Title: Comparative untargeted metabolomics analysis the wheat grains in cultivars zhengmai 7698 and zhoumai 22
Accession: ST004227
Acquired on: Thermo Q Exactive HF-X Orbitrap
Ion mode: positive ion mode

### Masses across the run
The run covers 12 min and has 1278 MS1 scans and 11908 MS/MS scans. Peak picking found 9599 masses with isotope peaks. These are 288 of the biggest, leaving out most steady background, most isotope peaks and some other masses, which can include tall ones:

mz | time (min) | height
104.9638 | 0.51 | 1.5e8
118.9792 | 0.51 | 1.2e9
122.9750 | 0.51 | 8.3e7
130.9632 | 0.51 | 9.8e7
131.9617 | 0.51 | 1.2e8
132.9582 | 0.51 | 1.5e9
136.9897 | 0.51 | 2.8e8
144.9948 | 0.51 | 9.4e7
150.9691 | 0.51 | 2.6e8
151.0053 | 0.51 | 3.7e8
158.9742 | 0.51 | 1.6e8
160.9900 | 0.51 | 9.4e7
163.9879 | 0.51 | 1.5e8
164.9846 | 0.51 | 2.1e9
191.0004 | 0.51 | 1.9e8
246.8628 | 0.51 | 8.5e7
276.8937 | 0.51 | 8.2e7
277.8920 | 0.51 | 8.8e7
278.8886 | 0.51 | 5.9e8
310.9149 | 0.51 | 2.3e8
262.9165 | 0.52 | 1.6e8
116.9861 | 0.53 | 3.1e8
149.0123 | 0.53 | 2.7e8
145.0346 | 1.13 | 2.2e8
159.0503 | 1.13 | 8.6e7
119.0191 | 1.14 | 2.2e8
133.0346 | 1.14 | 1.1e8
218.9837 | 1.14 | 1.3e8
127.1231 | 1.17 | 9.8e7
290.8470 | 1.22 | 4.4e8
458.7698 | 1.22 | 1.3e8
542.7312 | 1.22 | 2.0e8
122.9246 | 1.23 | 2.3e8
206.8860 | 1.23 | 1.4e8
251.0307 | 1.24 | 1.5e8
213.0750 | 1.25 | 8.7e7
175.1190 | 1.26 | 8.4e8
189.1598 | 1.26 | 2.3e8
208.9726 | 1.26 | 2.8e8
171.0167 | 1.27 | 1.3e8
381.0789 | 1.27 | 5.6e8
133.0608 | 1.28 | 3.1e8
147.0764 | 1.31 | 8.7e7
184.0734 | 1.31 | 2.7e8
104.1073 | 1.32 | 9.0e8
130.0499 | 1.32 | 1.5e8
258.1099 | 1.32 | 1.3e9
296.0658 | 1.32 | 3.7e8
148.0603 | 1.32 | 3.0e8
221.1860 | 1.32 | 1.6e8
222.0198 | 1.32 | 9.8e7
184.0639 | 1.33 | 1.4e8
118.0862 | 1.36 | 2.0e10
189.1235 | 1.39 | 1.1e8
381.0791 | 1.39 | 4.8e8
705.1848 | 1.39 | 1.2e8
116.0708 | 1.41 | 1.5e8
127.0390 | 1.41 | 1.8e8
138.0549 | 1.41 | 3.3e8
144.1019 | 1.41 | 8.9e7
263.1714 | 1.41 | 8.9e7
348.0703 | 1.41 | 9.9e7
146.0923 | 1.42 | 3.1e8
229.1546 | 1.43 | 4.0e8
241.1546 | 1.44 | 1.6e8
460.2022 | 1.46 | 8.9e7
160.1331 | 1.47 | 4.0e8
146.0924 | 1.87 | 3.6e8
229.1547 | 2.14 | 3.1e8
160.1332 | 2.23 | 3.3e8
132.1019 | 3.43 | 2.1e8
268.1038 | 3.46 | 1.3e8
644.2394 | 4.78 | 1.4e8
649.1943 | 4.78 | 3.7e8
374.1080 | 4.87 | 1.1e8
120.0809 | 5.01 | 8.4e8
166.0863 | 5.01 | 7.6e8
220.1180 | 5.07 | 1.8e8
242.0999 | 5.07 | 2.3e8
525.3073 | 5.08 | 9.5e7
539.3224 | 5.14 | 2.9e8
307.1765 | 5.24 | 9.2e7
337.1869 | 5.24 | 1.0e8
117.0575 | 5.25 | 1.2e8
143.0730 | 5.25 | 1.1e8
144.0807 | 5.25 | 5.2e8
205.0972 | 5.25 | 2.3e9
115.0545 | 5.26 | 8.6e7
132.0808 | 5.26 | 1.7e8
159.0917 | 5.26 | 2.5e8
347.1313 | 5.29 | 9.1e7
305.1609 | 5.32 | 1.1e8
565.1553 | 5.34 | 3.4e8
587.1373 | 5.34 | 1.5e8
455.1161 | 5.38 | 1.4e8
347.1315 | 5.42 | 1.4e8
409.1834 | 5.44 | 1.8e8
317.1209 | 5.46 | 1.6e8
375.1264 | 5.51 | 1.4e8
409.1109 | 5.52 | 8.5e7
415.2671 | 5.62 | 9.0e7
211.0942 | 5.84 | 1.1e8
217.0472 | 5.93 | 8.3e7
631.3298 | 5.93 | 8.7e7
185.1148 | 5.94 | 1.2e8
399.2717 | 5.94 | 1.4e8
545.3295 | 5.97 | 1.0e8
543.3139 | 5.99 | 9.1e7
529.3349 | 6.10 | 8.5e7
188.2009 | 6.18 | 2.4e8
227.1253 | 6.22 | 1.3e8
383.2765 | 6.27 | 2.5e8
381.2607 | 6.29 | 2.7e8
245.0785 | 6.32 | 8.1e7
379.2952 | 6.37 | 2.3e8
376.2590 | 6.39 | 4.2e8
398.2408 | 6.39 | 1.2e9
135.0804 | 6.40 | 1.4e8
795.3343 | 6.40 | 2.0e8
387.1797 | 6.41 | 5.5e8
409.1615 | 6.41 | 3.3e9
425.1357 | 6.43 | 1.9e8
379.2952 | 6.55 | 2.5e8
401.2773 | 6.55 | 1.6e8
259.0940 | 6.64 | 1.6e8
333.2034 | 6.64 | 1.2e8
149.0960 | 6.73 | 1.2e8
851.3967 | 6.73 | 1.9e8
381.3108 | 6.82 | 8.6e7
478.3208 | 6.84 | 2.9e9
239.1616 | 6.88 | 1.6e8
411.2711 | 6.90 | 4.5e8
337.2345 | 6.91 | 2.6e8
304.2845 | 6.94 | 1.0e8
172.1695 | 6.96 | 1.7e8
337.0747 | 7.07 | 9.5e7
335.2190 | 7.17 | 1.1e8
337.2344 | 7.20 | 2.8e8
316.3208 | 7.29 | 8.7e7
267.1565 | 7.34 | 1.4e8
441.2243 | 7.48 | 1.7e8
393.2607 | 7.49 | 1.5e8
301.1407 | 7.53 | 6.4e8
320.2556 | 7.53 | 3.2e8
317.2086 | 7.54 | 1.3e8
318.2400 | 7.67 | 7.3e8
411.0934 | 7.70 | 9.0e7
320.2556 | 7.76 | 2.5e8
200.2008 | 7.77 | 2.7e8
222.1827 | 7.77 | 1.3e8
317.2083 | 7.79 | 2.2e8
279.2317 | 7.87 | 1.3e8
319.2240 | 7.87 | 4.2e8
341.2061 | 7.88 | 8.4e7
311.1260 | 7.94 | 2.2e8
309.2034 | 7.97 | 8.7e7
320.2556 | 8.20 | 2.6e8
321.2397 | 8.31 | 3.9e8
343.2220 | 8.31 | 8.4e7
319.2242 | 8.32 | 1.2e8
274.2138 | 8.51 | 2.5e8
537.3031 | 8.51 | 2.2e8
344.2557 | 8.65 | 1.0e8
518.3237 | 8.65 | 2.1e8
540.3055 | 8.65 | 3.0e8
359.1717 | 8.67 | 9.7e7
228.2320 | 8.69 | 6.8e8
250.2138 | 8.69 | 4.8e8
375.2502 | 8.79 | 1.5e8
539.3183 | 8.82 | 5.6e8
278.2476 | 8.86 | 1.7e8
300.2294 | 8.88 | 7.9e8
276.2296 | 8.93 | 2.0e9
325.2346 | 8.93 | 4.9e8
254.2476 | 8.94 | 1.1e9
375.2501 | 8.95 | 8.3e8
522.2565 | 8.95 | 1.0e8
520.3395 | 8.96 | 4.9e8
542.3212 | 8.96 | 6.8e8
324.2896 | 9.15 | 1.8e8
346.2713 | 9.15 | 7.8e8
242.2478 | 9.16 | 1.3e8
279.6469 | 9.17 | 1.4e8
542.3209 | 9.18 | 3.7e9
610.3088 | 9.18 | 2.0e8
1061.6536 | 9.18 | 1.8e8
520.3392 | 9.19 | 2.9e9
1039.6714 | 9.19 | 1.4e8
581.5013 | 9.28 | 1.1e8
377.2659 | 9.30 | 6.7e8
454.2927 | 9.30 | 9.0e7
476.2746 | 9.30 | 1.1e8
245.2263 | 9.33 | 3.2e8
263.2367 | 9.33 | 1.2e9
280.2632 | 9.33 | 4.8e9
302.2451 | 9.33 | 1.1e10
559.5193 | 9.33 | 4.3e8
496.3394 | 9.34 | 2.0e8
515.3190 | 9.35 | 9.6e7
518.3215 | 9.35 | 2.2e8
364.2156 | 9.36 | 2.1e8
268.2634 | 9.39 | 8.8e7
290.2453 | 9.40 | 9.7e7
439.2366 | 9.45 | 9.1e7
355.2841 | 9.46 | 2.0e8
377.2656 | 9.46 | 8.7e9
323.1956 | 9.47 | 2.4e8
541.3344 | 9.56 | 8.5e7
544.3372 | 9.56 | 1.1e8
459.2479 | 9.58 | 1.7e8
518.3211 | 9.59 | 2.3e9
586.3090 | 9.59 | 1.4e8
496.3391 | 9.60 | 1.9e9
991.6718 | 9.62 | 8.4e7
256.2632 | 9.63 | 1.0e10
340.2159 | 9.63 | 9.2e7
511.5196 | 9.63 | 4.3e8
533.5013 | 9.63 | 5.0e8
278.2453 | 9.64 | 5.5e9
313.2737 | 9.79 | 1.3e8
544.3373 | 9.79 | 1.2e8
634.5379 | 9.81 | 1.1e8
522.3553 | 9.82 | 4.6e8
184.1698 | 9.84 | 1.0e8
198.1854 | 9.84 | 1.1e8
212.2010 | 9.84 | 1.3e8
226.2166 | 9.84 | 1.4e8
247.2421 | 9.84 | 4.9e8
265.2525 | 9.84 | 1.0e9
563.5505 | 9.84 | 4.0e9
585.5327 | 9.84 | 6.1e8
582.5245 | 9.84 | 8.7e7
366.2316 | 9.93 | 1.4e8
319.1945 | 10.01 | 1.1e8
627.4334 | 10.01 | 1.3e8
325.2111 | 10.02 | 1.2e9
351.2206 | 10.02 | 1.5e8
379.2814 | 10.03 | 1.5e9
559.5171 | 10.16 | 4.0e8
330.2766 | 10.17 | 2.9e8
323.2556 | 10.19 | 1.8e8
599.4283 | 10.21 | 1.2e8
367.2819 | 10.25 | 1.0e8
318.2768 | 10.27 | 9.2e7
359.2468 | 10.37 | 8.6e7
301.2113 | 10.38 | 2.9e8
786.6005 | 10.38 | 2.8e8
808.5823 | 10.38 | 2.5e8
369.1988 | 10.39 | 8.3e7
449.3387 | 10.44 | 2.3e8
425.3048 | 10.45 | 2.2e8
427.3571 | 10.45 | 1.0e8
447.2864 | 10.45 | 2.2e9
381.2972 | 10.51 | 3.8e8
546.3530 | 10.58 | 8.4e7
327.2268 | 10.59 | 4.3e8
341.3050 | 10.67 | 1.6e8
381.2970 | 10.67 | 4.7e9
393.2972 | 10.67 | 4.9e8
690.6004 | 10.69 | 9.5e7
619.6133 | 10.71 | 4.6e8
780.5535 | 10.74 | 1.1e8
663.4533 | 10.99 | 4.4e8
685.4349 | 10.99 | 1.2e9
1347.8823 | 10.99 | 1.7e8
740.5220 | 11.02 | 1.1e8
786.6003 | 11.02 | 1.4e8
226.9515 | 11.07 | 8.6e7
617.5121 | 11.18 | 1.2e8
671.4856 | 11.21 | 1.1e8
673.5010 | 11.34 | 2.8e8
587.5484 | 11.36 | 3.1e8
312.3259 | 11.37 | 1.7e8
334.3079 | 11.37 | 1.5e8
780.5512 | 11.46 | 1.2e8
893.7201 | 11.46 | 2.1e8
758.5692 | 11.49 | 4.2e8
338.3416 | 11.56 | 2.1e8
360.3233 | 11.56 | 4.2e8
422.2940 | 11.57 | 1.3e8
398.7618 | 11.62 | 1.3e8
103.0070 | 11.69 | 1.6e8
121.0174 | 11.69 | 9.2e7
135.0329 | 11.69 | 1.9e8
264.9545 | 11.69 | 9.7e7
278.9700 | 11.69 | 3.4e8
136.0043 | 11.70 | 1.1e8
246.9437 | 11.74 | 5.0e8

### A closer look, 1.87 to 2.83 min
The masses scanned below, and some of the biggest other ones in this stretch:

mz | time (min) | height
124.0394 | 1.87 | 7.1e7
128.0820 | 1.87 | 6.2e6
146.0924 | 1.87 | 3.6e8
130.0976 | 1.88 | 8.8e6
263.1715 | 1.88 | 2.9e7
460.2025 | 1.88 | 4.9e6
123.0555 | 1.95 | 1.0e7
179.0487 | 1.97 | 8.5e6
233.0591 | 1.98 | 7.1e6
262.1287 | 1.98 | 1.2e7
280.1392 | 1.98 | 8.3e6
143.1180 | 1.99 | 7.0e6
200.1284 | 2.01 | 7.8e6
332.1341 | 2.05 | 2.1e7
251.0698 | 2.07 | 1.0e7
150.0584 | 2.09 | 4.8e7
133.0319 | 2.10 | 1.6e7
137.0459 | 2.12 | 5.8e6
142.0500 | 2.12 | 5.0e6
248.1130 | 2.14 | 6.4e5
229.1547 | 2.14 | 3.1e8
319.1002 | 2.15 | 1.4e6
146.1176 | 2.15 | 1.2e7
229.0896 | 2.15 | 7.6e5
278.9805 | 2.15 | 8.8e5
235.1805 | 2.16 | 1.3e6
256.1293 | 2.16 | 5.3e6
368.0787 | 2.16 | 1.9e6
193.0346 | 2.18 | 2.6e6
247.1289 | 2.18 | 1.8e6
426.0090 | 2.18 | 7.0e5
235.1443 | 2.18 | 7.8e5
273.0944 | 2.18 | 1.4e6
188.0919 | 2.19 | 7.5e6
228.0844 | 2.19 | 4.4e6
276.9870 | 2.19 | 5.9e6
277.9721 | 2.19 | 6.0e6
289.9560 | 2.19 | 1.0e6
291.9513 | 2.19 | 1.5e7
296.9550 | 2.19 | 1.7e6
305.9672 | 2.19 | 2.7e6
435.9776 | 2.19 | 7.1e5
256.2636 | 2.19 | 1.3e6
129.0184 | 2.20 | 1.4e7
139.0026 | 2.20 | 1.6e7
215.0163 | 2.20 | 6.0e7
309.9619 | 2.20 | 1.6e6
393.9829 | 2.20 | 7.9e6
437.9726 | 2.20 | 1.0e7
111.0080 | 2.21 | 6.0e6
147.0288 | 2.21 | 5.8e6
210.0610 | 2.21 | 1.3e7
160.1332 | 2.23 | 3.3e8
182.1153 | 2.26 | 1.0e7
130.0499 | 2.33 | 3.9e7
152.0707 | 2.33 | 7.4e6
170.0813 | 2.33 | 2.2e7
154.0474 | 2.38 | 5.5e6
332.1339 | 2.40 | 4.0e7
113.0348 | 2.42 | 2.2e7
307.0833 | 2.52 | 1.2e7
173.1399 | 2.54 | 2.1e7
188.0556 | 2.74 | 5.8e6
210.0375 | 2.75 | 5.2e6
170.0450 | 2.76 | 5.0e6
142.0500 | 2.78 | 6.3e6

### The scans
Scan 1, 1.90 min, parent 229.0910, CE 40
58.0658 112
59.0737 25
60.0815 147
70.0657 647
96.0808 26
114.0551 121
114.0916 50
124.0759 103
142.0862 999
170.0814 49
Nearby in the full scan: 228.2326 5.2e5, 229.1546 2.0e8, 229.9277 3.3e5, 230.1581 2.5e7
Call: Unassigned. The spectrum may be mixed.

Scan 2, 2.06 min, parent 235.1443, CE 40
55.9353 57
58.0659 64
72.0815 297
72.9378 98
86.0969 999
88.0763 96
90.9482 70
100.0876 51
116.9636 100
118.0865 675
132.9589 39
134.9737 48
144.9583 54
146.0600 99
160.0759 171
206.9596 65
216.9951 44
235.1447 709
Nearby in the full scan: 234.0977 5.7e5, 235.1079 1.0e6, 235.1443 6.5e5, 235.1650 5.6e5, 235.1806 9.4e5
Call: Fragments with one fitting formula: 100.0876 C4H10N3+, 88.0763 C4H10NO+, 86.0969 C5H12N+, 72.0815 C4H10N+. Possible markers: 86.0969 (leucine or isoleucine immonium). The spectrum may be mixed.

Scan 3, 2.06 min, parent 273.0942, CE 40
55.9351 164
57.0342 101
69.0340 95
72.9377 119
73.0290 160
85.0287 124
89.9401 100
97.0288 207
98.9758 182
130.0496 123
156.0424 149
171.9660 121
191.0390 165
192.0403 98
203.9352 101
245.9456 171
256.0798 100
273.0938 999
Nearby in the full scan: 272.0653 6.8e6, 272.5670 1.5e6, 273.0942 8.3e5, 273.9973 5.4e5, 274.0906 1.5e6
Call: Fragments with one fitting formula: 97.0288 C5H5O2+, 85.0287 C4H5O2+, 73.0290 C3H5O2+, 69.0340 C4H5O+, 57.0342 C3H5O+. The spectrum may be mixed.

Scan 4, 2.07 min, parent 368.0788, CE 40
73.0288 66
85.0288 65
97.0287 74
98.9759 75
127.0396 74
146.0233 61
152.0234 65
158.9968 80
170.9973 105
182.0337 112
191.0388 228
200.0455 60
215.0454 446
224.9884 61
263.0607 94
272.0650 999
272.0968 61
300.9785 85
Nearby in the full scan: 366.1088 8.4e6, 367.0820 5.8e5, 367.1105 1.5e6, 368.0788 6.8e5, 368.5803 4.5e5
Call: Fragments with one fitting formula: 127.0396 C6H7O3+, 97.0287 C5H5O2+, 85.0288 C4H5O2+, 73.0288 C3H5O2+.

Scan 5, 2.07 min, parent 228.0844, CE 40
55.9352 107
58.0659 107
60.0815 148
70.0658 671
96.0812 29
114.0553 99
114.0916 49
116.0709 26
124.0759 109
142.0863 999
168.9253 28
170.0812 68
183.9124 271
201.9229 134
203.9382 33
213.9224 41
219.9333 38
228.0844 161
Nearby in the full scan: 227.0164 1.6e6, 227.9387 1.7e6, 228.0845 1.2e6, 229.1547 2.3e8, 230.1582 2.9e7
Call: Ion formula C8H15NNaO5+; adduct and structure open. Another ion of the same compound would help confirm this.
Fragment ions:
- 58.0659 C3H8N+
- 60.0815 C3H10N+
- 70.0658 C4H8N+
- 114.0553 C5H8NO2+
- 114.0916 C6H12NO+
- 124.0759 C7H10NO+
- 142.0863 C7H12NO2+ (loss of CH3NaO3)
- 170.0812 C8H12NO3+
- 228.0844 C8H15NNaO5+ precursor

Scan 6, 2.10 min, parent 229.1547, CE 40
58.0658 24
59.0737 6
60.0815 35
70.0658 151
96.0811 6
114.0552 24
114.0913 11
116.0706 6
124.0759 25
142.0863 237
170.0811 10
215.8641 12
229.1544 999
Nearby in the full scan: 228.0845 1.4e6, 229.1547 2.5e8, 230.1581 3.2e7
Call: Likely Tmap, CC(C(=O)N1CCCC1C(=O)[O-])[N+](C)(C)C (C11H21N2O3, [M]+). Likely class: Carboxylic acids and derivatives.
Possible structures for C11H20N2O3 [M]+ (probability):
- 0.70 Tmap, CC(C(=O)N1CCCC1C(=O)[O-])[N+](C)(C)C
- 0.30 something else
Fragment ions:
- 58.0658 C3H8N+
- 60.0815 C3H10N+ protonated trimethylamine
- 70.0658 C4H8N+ pyrrolinium (proline/pyrrolidine immonium)
- 114.0552 C5H8NO2+
- 114.0913 C6H12NO+
- 124.0759 C7H10NO+
- 142.0863 C7H12NO2+ (loss of C4H9NO)
- 170.0811 C8H12NO3+ (loss of C3H9N)
- 229.1544 C11H21N2O3+ precursor

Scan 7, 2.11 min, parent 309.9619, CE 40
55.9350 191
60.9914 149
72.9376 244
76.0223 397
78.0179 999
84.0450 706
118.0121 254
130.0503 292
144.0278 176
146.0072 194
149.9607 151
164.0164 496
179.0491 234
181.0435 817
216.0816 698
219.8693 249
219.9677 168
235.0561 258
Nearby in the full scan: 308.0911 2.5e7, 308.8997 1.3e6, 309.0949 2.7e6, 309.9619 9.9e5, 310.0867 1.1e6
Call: Fragments with one fitting formula: 84.0450 C4H6NO+. Possible markers: 84.0450 (glutamate or glutamine fragment). The spectrum may be mixed.

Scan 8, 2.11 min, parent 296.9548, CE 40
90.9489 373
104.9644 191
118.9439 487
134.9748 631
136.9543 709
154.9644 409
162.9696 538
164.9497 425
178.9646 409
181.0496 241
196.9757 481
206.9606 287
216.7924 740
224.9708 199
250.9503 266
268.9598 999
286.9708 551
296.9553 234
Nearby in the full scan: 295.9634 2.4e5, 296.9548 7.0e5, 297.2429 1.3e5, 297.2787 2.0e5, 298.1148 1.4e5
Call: Reads as inorganic or metal-containing ion.

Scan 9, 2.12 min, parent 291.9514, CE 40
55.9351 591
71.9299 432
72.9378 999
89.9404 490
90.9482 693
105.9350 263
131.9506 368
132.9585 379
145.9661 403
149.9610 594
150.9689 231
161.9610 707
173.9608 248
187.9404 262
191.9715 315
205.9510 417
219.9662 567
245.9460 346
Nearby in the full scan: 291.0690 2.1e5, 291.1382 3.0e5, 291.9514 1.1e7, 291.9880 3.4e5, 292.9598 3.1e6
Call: Reads as inorganic or metal-containing ion.

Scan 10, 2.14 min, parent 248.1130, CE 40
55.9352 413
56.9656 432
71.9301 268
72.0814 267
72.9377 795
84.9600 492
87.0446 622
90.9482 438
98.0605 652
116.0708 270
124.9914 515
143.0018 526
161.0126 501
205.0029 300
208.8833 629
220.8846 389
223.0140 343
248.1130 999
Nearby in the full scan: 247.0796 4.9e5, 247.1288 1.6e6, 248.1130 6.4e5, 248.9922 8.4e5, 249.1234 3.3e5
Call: Tentative composition C10H18NO6+. Much of the strong signal is not assigned to this ion.

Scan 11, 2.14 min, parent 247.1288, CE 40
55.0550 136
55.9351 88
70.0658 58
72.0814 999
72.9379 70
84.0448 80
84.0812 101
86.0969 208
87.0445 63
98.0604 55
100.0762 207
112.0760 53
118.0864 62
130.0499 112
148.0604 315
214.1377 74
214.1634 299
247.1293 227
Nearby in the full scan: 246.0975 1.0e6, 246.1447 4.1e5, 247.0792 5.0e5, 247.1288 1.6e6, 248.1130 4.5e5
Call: Likely formula C10H18N2O5 ([M+H]+, ion C10H19N2O5+). Likely class: Carboxylic acids and derivatives.
Possible structures for C10H18N2O5 [M+H]+ (probability):
- 0.35 Val-Glu, CC(C)C(N)C(=O)NC(CCC(=O)O)C(=O)O
- 0.03 gamma-glutamylvaline, CC(C)C(NC(=O)CCC(N)C(=O)O)C(=O)O
- 0.62 something else
Fragment ions:
- 55.0550 C4H7+
- 70.0658 C4H8N+
- 72.0814 C4H10N+
- 84.0448 C4H6NO+
- 84.0812 C5H10N+
- 86.0969 C5H12N+
- 87.0445 C4H7O2+
- 98.0604 C5H8NO+
- 100.0762 C5H10NO+
- 112.0760 C6H10NO+
- 118.0864 C5H12NO2+
- 130.0499 C5H8NO3+
- 148.0604 C5H10NO4+ (loss of C5H9NO)
- 247.1293 C10H19N2O5+ precursor

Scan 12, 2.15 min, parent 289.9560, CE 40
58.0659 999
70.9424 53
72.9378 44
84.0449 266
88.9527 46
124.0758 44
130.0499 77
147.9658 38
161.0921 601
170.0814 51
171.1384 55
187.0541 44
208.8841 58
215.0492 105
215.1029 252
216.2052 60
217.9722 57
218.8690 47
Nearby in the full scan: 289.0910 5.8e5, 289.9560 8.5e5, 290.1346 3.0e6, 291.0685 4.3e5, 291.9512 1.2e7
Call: Fragments with one fitting formula: 84.0449 C4H6NO+, 58.0659 C3H8N+. Possible markers: 84.0449 (glutamate or glutamine fragment). The spectrum may be mixed.

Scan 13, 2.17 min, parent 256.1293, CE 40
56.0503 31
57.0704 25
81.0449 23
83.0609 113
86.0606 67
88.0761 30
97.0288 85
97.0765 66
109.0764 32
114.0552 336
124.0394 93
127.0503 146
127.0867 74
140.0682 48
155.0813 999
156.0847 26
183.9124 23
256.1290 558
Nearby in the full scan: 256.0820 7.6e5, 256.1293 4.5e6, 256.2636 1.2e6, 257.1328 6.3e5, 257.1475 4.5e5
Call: Ion formula C11H18N3O4+; adduct and structure open. Likely class: Carboxylic acids and derivatives.
Fragment ions:
- 83.0609 C4H7N2+
- 86.0606 C4H8NO+
- 97.0288 C5H5O2+
- 97.0765 C5H9N2+
- 114.0552 C5H8NO2+
- 124.0394 C6H6NO2+
- 127.0503 C5H7N2O2+
- 127.0867 C6H11N2O+
- 155.0813 C7H11N2O2+
- 256.1290 C11H18N3O4+ precursor

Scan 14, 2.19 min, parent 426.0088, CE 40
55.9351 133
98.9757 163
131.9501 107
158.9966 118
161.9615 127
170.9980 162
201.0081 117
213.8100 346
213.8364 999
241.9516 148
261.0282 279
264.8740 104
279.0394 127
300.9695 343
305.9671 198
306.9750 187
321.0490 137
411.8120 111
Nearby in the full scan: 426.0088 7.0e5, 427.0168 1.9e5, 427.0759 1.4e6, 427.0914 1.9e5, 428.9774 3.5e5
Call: Reads as inorganic or metal-containing ion.

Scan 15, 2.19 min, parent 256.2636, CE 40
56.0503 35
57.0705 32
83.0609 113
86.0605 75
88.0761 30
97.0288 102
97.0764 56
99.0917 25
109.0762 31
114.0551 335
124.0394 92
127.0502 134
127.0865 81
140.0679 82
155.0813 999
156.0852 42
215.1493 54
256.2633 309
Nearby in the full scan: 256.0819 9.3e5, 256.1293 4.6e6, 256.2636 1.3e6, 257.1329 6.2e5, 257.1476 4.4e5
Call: Tentative composition C16H34NO+. This scan alone may not settle the call. Much of the strong signal is not assigned to this ion. The spectrum may be mixed.

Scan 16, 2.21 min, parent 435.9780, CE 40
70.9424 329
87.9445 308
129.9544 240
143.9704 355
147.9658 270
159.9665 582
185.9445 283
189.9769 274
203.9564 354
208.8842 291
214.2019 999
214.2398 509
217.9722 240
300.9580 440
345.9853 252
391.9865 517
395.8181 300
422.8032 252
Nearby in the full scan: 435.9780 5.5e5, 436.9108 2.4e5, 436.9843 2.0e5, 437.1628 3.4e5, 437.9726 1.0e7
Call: Reads as inorganic or metal-containing ion.

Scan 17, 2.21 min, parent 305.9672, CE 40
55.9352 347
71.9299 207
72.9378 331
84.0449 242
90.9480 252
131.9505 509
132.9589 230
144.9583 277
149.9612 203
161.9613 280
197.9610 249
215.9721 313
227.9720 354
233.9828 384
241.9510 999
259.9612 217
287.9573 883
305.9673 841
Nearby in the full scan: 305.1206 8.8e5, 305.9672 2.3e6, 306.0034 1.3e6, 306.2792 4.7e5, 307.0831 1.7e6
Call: Reads as inorganic or metal-containing ion.

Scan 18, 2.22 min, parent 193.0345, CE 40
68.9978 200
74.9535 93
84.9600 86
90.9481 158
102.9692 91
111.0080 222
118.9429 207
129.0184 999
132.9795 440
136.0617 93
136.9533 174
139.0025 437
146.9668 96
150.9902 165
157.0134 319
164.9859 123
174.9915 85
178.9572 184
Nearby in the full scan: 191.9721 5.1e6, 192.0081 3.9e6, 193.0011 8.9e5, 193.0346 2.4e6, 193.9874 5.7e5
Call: Likely formula C6H8O7 ([M+H]+, ion C6H9O7+).
Possible structures for C6H8O7 [M+H]+ (probability):
- 0.26 Citric acid, O=C(O)CC(O)(CC(=O)O)C(=O)O
- 0.04 2-(dioxiran-3-ylmethyl)-2-hydroxybutanedioic acid, O=C(O)CC(O)(CC1OO1)C(=O)O
- 0.70 something else
Fragment ions:
- 68.9978 C3HO2+
- 111.0080 C5H3O3+
- 129.0184 C5H5O4+ (loss of CH2O2 + H2O)
- 157.0134 C6H5O5+ (loss of 2 H2O)

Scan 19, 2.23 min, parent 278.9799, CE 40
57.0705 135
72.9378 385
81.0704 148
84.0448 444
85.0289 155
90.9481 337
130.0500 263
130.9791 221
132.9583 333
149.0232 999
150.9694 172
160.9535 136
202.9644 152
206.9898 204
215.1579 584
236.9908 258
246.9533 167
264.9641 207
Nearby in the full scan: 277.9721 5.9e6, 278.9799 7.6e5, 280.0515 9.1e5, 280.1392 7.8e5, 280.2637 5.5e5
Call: Fragments with one fitting formula: 85.0289 C4H5O2+, 57.0705 C4H9+. The spectrum may be mixed.

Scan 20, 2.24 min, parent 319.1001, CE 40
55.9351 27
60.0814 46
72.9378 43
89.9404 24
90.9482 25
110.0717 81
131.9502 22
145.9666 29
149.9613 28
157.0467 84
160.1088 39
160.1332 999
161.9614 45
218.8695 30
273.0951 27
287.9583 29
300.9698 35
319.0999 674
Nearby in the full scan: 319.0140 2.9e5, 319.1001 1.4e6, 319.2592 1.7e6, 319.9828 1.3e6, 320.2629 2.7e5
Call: Tentative composition C11H20NaO9+. This spectrum alone may not be enough to confirm it. Much of the strong signal is not assigned to this ion. The spectrum may be mixed.

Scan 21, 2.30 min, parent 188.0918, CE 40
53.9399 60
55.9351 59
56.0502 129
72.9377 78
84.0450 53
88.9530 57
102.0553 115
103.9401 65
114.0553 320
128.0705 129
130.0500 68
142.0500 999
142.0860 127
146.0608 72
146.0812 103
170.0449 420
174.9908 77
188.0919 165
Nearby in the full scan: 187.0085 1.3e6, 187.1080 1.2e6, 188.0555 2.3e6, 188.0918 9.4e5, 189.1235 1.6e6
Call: Ion formula C8H14NO4+; adduct and structure open. Likely class: Carboxylic acids and derivatives.
Fragment ions:
- 56.0502 C3H6N+
- 84.0450 C4H6NO+
- 102.0553 C4H8NO2+ (loss of C4H6O2)
- 114.0553 C5H8NO2+ (loss of C3H6O2)
- 128.0705 C6H10NO2+ (loss of C2H4O2)
- 130.0500 C5H8NO3+ (loss of C3H6O)
- 142.0500 C6H8NO3+ (loss of C2H6O)
- 142.0860 C7H12NO2+ (loss of CH2O2)
- 146.0812 C6H12NO3+ (loss of C2H2O)
- 188.0919 C8H14NO4+ precursor

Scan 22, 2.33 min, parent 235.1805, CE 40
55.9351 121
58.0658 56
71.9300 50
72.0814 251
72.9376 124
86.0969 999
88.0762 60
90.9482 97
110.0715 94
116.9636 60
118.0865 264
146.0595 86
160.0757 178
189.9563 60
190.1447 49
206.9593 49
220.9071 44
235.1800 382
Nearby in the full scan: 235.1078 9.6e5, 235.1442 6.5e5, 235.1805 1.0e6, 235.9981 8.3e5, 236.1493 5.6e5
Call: Likely formula C14H22N2O ([M+H]+, ion C14H23N2O+). Likely class: Benzene and substituted derivatives. The spectrum may be mixed.
Fragment ions:
- 58.0658 C3H8N+
- 72.0814 C4H10N+
- 86.0969 C5H12N+
- 88.0762 C4H10NO+
- 235.1800 C14H23N2O+ precursor

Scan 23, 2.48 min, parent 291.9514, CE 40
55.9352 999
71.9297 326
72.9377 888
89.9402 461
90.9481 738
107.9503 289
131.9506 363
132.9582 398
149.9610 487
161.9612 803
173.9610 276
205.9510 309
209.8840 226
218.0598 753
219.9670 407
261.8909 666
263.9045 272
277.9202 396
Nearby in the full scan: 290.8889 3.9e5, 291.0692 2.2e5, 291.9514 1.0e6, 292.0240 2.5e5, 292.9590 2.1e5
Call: Reads as inorganic or metal-containing ion.

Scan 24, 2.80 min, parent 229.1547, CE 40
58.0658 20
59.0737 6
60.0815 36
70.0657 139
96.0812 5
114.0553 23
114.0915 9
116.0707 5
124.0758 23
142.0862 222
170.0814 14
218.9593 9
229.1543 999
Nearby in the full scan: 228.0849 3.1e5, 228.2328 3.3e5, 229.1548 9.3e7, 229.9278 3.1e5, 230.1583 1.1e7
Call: Likely Tmap, CC(C(=O)N1CCCC1C(=O)[O-])[N+](C)(C)C (C11H21N2O3, [M]+). Likely class: Carboxylic acids and derivatives.
Possible structures for C11H20N2O3 [M]+ (probability):
- 0.71 Tmap, CC(C(=O)N1CCCC1C(=O)[O-])[N+](C)(C)C
- 0.29 something else
Fragment ions:
- 58.0658 C3H8N+
- 60.0815 C3H10N+ protonated trimethylamine
- 70.0657 C4H8N+ pyrrolinium (proline/pyrrolidine immonium)
- 114.0553 C5H8NO2+
- 114.0915 C6H12NO+
- 124.0758 C7H10NO+
- 142.0862 C7H12NO2+ (loss of C4H9NO)
- 170.0814 C8H12NO3+ (loss of C3H9N)
- 229.1543 C11H21N2O3+ precursor

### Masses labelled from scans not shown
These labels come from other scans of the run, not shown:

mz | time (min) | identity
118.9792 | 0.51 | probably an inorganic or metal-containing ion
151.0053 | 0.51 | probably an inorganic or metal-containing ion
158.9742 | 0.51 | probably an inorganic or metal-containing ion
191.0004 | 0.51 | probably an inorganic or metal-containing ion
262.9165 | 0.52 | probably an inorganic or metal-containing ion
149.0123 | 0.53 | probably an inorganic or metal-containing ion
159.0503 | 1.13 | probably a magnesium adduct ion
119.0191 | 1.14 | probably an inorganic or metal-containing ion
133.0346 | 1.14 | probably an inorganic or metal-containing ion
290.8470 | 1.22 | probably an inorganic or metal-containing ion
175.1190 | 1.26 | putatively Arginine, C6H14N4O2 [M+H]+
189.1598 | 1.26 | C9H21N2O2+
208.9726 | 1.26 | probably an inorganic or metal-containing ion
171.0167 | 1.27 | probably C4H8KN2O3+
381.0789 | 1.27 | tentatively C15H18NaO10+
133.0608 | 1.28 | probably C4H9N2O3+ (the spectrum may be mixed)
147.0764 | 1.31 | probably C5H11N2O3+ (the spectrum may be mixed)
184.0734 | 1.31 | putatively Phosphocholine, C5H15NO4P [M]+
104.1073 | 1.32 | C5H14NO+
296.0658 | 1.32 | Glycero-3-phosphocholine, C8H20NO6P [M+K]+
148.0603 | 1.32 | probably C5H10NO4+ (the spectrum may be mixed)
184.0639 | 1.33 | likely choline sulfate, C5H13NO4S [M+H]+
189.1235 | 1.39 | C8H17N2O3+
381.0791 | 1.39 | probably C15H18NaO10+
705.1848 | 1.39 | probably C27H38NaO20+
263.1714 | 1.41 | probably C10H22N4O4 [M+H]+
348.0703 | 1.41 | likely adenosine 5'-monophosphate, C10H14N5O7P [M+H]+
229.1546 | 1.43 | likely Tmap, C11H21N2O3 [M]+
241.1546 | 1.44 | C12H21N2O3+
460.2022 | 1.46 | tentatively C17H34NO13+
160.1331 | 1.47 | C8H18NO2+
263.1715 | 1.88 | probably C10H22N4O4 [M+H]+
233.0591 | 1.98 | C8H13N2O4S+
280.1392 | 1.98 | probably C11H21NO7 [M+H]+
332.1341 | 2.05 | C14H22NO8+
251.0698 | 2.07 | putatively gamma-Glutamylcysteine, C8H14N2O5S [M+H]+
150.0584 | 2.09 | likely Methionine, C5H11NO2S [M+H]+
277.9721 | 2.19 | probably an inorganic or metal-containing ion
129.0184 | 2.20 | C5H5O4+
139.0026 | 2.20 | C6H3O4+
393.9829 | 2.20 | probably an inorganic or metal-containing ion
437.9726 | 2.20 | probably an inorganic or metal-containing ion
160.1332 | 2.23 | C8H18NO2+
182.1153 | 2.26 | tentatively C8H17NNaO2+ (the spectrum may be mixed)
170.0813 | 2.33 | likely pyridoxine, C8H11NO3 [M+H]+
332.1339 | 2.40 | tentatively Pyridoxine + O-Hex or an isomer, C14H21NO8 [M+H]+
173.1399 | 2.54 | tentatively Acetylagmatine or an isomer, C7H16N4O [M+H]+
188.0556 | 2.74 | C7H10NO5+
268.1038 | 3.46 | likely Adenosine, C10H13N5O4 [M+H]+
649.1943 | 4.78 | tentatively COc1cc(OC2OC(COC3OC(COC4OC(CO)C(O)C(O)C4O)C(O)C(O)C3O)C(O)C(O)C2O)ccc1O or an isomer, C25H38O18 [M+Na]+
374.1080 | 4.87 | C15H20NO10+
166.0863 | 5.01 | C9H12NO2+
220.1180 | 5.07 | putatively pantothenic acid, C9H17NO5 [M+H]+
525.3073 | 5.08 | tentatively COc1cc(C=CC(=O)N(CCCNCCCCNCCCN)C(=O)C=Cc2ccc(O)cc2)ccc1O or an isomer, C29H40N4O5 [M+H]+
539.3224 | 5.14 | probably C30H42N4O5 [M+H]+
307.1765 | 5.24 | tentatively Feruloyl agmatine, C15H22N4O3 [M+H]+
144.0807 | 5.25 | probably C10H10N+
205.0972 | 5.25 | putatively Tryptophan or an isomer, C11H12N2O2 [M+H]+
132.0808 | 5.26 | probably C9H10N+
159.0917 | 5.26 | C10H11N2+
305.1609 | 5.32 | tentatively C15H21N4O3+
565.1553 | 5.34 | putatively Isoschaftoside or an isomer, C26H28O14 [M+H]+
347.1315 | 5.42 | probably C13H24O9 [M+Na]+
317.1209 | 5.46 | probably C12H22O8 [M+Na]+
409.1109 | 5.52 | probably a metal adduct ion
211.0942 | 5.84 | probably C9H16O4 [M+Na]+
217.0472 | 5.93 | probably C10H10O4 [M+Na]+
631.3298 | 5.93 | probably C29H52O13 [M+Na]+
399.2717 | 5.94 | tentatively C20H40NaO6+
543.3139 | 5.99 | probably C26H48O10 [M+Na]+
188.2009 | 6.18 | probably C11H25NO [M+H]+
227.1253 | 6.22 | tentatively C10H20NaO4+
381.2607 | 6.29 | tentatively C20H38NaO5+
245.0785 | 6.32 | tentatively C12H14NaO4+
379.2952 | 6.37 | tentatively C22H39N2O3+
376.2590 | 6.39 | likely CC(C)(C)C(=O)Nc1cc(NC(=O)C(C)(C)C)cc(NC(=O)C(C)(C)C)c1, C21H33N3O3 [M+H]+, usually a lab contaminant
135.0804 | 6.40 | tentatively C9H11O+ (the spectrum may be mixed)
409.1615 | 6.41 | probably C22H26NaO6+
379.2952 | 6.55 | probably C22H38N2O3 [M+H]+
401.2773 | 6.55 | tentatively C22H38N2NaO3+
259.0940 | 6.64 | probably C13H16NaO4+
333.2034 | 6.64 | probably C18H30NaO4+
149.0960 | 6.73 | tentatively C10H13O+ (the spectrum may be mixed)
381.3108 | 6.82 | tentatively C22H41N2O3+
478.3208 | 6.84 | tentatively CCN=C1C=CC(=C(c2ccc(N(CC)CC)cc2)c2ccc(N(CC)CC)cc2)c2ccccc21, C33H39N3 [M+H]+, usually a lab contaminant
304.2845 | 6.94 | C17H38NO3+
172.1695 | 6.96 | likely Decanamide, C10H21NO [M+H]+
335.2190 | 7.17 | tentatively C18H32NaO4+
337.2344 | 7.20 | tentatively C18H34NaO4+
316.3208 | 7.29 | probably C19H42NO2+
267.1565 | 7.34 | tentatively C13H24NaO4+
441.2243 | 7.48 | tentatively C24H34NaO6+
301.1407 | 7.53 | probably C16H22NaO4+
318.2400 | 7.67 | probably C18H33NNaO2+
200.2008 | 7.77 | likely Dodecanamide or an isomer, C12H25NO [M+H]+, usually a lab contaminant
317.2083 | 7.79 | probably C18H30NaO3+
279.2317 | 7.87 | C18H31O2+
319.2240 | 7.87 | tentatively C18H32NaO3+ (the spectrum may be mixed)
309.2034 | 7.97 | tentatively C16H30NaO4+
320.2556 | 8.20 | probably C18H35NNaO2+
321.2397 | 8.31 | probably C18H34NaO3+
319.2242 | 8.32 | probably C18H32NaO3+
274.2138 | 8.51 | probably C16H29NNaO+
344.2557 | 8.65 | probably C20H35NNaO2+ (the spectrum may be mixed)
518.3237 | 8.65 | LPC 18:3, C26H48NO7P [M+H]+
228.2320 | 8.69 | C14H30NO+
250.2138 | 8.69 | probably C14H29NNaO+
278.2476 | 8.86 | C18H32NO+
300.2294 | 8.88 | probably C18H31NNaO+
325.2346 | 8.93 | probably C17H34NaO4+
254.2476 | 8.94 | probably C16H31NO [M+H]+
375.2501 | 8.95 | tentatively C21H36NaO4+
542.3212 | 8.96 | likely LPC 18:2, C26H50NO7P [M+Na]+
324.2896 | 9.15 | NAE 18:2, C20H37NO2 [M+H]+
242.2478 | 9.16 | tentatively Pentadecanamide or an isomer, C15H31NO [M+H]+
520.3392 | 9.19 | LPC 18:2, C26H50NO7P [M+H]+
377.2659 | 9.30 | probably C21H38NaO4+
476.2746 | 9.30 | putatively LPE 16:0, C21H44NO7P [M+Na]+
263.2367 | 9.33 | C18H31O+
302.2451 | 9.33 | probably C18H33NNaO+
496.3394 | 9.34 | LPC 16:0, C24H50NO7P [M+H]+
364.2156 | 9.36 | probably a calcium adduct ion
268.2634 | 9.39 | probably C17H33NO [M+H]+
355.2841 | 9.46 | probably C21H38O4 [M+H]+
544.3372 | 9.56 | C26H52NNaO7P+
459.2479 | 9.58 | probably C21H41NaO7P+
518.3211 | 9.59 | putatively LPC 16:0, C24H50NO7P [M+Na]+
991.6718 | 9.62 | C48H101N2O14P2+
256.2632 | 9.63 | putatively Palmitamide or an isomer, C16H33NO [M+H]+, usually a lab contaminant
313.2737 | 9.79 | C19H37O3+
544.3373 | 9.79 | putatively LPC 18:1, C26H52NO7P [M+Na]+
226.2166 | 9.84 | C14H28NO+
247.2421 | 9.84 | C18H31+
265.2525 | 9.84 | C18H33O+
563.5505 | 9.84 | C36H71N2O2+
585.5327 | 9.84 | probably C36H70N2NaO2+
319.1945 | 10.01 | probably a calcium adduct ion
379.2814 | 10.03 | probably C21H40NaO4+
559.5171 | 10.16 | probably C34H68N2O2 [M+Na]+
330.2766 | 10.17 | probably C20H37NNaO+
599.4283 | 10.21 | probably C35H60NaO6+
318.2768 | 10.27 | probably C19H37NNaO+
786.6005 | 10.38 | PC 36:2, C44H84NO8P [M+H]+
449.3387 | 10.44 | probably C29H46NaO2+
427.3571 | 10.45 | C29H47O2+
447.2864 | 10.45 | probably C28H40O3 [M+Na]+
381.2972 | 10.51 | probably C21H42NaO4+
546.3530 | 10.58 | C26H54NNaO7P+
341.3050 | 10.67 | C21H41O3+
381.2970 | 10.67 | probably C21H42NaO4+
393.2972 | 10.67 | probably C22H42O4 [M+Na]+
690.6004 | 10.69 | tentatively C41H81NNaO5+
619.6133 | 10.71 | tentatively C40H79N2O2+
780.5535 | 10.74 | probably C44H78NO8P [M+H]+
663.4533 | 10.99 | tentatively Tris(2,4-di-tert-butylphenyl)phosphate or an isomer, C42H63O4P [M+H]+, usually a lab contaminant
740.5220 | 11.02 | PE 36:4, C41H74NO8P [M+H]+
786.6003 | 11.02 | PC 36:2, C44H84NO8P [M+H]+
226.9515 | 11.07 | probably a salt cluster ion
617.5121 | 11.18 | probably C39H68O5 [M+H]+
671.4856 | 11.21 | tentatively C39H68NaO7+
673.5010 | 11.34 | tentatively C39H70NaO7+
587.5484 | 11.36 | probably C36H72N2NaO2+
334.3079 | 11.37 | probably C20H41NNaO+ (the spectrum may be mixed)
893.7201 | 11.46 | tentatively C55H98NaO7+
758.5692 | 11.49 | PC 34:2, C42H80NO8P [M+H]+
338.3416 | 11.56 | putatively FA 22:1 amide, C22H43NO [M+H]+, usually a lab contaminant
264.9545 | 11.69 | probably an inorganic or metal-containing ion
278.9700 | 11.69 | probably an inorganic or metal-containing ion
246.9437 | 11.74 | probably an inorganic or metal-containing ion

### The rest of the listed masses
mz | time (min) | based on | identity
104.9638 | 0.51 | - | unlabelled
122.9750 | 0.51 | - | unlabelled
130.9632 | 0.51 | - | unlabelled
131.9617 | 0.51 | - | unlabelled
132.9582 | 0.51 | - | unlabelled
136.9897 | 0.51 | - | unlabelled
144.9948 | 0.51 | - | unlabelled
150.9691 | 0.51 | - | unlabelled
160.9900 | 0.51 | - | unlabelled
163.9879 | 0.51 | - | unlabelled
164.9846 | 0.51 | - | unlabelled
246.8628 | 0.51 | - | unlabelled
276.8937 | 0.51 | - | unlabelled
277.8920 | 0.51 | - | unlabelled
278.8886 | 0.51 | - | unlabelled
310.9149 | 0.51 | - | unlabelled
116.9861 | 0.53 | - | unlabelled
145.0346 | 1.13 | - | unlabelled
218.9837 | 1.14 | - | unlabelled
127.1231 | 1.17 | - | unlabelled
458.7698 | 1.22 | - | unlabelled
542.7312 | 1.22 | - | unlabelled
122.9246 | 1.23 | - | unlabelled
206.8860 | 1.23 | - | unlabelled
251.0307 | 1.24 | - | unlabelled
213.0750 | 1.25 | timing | probably [M+K]+ of the molecule that gives 175.1190 (putatively Arginine)
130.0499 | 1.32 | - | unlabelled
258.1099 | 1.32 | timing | probably [M+H]+ of the molecule that gives 296.0658 (Glycero-3-phosphocholine)
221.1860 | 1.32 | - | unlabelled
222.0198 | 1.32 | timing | probably [M+K]+ of the molecule that gives 184.0639 (likely choline sulfate)
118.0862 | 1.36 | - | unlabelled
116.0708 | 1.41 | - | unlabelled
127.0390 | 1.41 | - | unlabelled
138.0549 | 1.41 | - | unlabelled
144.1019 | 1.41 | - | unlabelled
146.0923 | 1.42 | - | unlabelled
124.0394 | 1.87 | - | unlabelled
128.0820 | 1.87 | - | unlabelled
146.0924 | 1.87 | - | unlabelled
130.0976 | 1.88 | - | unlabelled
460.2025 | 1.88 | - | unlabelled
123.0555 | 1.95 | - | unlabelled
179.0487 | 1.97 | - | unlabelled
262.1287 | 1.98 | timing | probably [M+H-H2O]+ of the molecule that gives 280.1392 (C11H21NO7)
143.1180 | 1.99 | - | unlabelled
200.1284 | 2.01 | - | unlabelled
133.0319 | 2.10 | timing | probably [M+H-NH3]+ of the molecule that gives 150.0584 (likely Methionine)
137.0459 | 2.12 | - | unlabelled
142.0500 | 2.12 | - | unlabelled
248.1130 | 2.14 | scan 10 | tentatively C10H18NO6+ (the spectrum may be mixed)
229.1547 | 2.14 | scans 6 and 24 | likely Tmap, C11H21N2O3 [M]+
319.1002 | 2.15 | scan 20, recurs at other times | tentatively C11H20NaO9+ (the spectrum may be mixed) (perhaps background, or a peak's tail)
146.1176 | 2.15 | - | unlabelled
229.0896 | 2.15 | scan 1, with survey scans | probably an isotope peak of 228.0844
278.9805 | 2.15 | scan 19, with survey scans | probably an isotope peak of 276.9870
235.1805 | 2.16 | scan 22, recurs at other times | probably C14H22N2O [M+H]+ (the spectrum may be mixed) (perhaps background, or a peak's tail)
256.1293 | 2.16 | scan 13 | C11H18N3O4+
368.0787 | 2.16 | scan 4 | unlabelled
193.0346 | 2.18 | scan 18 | probably C6H8O7 [M+H]+
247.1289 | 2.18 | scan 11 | probably C10H18N2O5 [M+H]+
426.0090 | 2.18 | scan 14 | probably an inorganic or metal-containing ion
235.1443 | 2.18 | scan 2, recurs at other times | unlabelled (perhaps background, or a peak's tail)
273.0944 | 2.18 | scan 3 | unlabelled
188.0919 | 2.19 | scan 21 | C8H14NO4+
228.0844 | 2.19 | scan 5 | probably C8H15NNaO5+
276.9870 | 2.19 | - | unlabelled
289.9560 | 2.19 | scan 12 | unlabelled
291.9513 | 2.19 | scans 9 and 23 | probably an inorganic or metal-containing ion
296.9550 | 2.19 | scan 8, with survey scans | probably an isotope peak of 294.9595
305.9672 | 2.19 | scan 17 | probably an inorganic or metal-containing ion
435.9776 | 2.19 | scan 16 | probably an inorganic or metal-containing ion
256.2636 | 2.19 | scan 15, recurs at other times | tentatively C16H34NO+ (the spectrum may be mixed) (perhaps background, or a peak's tail)
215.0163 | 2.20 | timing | probably [M+Na]+ of the molecule that gives 193.0346 (C6H8O7)
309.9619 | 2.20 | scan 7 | unlabelled
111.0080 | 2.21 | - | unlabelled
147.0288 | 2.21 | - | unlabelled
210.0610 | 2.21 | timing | probably [M+NH4]+ of the molecule that gives 193.0346 (C6H8O7)
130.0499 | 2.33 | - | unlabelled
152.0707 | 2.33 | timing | probably [M+H-H2O]+ of the molecule that gives 170.0813 (likely pyridoxine)
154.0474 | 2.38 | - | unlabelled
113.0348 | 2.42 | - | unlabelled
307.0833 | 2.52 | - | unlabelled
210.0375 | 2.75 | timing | probably [M+Na]+ of the molecule that gives 188.0556 (C7H9NO5)
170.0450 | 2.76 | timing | probably [M+H-H2O]+ of the molecule that gives 188.0556 (C7H9NO5)
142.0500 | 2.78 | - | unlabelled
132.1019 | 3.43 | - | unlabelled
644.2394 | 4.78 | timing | probably [M+NH4]+ of the molecule that gives 649.1943 (C25H38O18)
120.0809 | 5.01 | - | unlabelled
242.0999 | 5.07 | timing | probably [M+Na]+ of the molecule that gives 220.1180 (putatively pantothenic acid)
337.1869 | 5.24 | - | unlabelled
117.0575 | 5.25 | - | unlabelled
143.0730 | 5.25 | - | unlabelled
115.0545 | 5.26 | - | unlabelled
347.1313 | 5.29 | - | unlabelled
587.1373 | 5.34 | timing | probably [M+Na]+ of the molecule that gives 565.1553 (putatively Isoschaftoside or an isomer)
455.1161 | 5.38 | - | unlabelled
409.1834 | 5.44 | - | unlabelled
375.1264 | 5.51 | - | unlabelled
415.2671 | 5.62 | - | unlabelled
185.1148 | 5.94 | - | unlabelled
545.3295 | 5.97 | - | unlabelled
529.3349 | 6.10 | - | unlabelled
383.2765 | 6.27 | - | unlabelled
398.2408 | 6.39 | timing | probably [M+Na]+ of the molecule that gives 376.2590 (C21H33N3O3), usually a lab contaminant
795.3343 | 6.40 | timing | probably [2M+Na]+ of the molecule that gives 409.1615 (C22H26O6)
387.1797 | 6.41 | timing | probably [M+H]+ of the molecule that gives 409.1615 (C22H26O6)
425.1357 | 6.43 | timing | probably [M+K]+ of the molecule that gives 409.1615 (C22H26O6)
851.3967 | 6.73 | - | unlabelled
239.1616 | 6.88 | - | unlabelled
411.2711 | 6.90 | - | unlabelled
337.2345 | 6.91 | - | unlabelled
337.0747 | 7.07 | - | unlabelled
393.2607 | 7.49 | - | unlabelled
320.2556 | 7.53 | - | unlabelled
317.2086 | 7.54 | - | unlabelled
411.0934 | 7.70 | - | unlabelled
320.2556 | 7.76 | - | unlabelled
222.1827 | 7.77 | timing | probably [M+Na]+ of the molecule that gives 200.2008 (likely Dodecanamide or an isomer), usually a lab contaminant
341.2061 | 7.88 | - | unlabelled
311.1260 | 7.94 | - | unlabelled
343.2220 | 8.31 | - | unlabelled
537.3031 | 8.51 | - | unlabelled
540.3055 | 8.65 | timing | probably [M+Na]+ of the molecule that gives 518.3237 (LPC 18:3)
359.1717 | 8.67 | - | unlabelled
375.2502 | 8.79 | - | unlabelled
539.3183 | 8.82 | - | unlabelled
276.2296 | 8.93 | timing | probably [M+Na]+ of the molecule that gives 254.2476 (C16H31NO)
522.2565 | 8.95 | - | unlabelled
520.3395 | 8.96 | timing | probably [M+H]+ of the molecule that gives 542.3212 (likely LPC 18:2)
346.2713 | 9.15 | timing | probably [M+Na]+ of the molecule that gives 324.2896 (NAE 18:2)
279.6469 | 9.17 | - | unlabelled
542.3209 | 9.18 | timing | probably [M+Na]+ of the molecule that gives 520.3392 (LPC 18:2)
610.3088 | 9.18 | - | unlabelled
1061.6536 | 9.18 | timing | probably [2M+Na]+ of the molecule that gives 520.3392 (LPC 18:2)
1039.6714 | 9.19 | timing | probably [2M+H]+ of the molecule that gives 520.3392 (LPC 18:2)
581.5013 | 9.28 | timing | probably [2M+Na]+ of the molecule that gives 302.2451 (C18H33NO)
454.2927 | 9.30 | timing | probably [M+H]+ of the molecule that gives 476.2746 (putatively LPE 16:0)
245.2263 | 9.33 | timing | probably [M+H-H2O]+ of the molecule that gives 263.2367 (C18H30O)
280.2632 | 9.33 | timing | probably [M+H]+ of the molecule that gives 302.2451 (C18H33NO)
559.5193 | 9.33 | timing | probably [2M+H]+ of the molecule that gives 302.2451 (C18H33NO)
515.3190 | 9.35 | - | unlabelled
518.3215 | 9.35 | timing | probably [M+Na]+ of the molecule that gives 496.3394 (LPC 16:0)
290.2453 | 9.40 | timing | probably [M+Na]+ of the molecule that gives 268.2634 (C17H33NO)
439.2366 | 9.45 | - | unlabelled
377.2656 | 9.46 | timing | probably [M+Na]+ of the molecule that gives 355.2841 (C21H38O4)
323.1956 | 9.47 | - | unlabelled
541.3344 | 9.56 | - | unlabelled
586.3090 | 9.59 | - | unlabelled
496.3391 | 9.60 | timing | probably [M+H]+ of the molecule that gives 518.3211 (putatively LPC 16:0)
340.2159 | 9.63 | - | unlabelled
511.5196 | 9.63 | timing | probably [2M+H]+ of the molecule that gives 256.2632 (putatively Palmitamide or an isomer), usually a lab contaminant
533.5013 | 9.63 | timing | probably [2M+Na]+ of the molecule that gives 256.2632 (putatively Palmitamide or an isomer), usually a lab contaminant
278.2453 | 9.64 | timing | probably [M+Na]+ of the molecule that gives 256.2632 (putatively Palmitamide or an isomer), usually a lab contaminant
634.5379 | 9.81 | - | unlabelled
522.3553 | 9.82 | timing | probably [M+H]+ of the molecule that gives 544.3373 (putatively LPC 18:1)
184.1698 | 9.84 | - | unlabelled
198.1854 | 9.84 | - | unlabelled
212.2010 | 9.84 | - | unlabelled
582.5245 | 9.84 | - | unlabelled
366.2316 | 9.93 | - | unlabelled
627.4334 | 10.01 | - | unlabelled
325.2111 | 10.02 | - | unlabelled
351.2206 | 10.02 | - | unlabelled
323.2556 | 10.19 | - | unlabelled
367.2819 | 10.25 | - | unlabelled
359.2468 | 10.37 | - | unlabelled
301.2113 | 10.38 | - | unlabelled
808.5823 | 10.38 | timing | probably [M+Na]+ of the molecule that gives 786.6005 (PC 36:2)
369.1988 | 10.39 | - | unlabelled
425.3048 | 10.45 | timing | probably [M+H]+ of the molecule that gives 447.2864 (C28H40O3)
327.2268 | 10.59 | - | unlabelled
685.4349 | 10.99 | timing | probably [M+Na]+ of the molecule that gives 663.4533 (tentatively Tris(2,4-di-tert-butylphenyl)phosphate or an isomer), usually a lab contaminant
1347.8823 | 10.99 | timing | probably [2M+Na]+ of the molecule that gives 663.4533 (tentatively Tris(2,4-di-tert-butylphenyl)phosphate or an isomer), usually a lab contaminant
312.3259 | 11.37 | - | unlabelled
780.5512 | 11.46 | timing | probably [M+Na]+ of the molecule that gives 758.5692 (PC 34:2)
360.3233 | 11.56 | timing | probably [M+Na]+ of the molecule that gives 338.3416 (putatively FA 22:1 amide), usually a lab contaminant
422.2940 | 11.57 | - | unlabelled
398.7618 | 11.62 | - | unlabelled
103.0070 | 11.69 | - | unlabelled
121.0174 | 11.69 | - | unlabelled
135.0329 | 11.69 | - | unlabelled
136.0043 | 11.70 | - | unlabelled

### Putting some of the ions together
- At 1.26 min, 2 masses probably come from one molecule, putatively Arginine (C6H14N4O2): 175.1190 [M+H]+ and 213.0750 [M+K]+.
- At 1.32 min, 2 masses probably come from one molecule, Glycero-3-phosphocholine (C8H20NO6P): 296.0658 [M+K]+ and 258.1099 [M+H]+.
- At 1.33 min, 2 masses probably come from one molecule, likely choline sulfate (C5H13NO4S): 184.0639 [M+H]+ and 222.0198 [M+K]+.
- At 1.98 min, 2 masses probably come from one molecule, C11H21NO7: 280.1392 [M+H]+ and 262.1287 [M+H-H2O]+.
- At 2.09 min, 2 masses probably come from one molecule, likely Methionine (C5H11NO2S): 150.0584 [M+H]+ and 133.0319 [M+H-NH3]+.
- At 2.18 min, 3 masses probably come from one molecule, C6H8O7: 193.0346 [M+H]+, 215.0163 [M+Na]+ and 210.0610 [M+NH4]+.
- At 2.33 min, 2 masses probably come from one molecule, likely pyridoxine (C8H11NO3): 170.0813 [M+H]+ and 152.0707 [M+H-H2O]+.
- At 2.74 min, 3 masses probably come from one molecule, C7H9NO5: 188.0556 [M+H]+, 210.0375 [M+Na]+ and 170.0450 [M+H-H2O]+.
- At 4.78 min, 2 masses probably come from one molecule, tentatively COc1cc(OC2OC(COC3OC(COC4OC(CO)C(O)C(O)C4O)C(O)C(O)C3O)C(O)C(O)C2O)ccc1O or an isomer (C25H38O18): 649.1943 [M+Na]+ and 644.2394 [M+NH4]+.
- At 5.07 min, 2 masses probably come from one molecule, putatively pantothenic acid (C9H17NO5): 220.1180 [M+H]+ and 242.0999 [M+Na]+.
- At 5.34 min, 2 masses probably come from one molecule, putatively Isoschaftoside or an isomer (C26H28O14): 565.1553 [M+H]+ and 587.1373 [M+Na]+.
- At 6.39 min, 2 masses probably come from one molecule, likely CC(C)(C)C(=O)Nc1cc(NC(=O)C(C)(C)C)cc(NC(=O)C(C)(C)C)c1 (C21H33N3O3), usually a lab contaminant: 376.2590 [M+H]+ and 398.2408 [M+Na]+.
- At 6.41 min, 4 masses probably come from one molecule, C22H26O6: 409.1615 [M+Na]+, 387.1797 [M+H]+, 425.1357 [M+K]+ and 795.3343 [2M+Na]+.
- At 7.77 min, 2 masses probably come from one molecule, likely Dodecanamide or an isomer (C12H25NO), usually a lab contaminant: 200.2008 [M+H]+ and 222.1827 [M+Na]+.
- At 8.65 min, 2 masses probably come from one molecule, LPC 18:3 (C26H48NO7P): 518.3237 [M+H]+ and 540.3055 [M+Na]+.
- At 8.94 min, 2 masses probably come from one molecule, C16H31NO: 254.2476 [M+H]+ and 276.2296 [M+Na]+.
- At 8.96 min, 2 masses probably come from one molecule, likely LPC 18:2 (C26H50NO7P): 542.3212 [M+Na]+ and 520.3395 [M+H]+.
- At 9.15 min, 2 masses probably come from one molecule, NAE 18:2 (C20H37NO2): 324.2896 [M+H]+ and 346.2713 [M+Na]+.
- At 9.19 min, 4 masses probably come from one molecule, LPC 18:2 (C26H50NO7P): 520.3392 [M+H]+, 542.3209 [M+Na]+, 1039.6714 [2M+H]+ and 1061.6536 [2M+Na]+.
- At 9.30 min, 2 masses probably come from one molecule, putatively LPE 16:0 (C21H44NO7P): 476.2746 [M+Na]+ and 454.2927 [M+H]+.
- At 9.33 min, 4 masses probably come from one molecule, C18H33NO: 302.2451 [M+Na]+, 280.2632 [M+H]+, 559.5193 [2M+H]+ and 581.5013 [2M+Na]+.
- At 9.33 min, 2 masses probably come from one molecule, C18H30O: 263.2367 [M+H]+ and 245.2263 [M+H-H2O]+.
- At 9.34 min, 2 masses probably come from one molecule, LPC 16:0 (C24H50NO7P): 496.3394 [M+H]+ and 518.3215 [M+Na]+.
- At 9.39 min, 2 masses probably come from one molecule, C17H33NO: 268.2634 [M+H]+ and 290.2453 [M+Na]+.
- At 9.46 min, 2 masses probably come from one molecule, C21H38O4: 355.2841 [M+H]+ and 377.2656 [M+Na]+.
- At 9.59 min, 2 masses probably come from one molecule, putatively LPC 16:0 (C24H50NO7P): 518.3211 [M+Na]+ and 496.3391 [M+H]+.
- At 9.63 min, 4 masses probably come from one molecule, putatively Palmitamide or an isomer (C16H33NO), usually a lab contaminant: 256.2632 [M+H]+, 278.2453 [M+Na]+, 511.5196 [2M+H]+ and 533.5013 [2M+Na]+.
- At 9.79 min, 2 masses probably come from one molecule, putatively LPC 18:1 (C26H52NO7P): 544.3373 [M+Na]+ and 522.3553 [M+H]+.
- At 10.38 min, 2 masses probably come from one molecule, PC 36:2 (C44H84NO8P): 786.6005 [M+H]+ and 808.5823 [M+Na]+.
- At 10.45 min, 2 masses probably come from one molecule, C28H40O3: 447.2864 [M+Na]+ and 425.3048 [M+H]+.
- At 10.99 min, 3 masses probably come from one molecule, tentatively Tris(2,4-di-tert-butylphenyl)phosphate or an isomer (C42H63O4P), usually a lab contaminant: 663.4533 [M+H]+, 685.4349 [M+Na]+ and 1347.8823 [2M+Na]+.
- At 11.49 min, 2 masses probably come from one molecule, PC 34:2 (C42H80NO8P): 758.5692 [M+H]+ and 780.5512 [M+Na]+.
- At 11.56 min, 2 masses probably come from one molecule, putatively FA 22:1 amide (C22H43NO), usually a lab contaminant: 338.3416 [M+H]+ and 360.3233 [M+Na]+.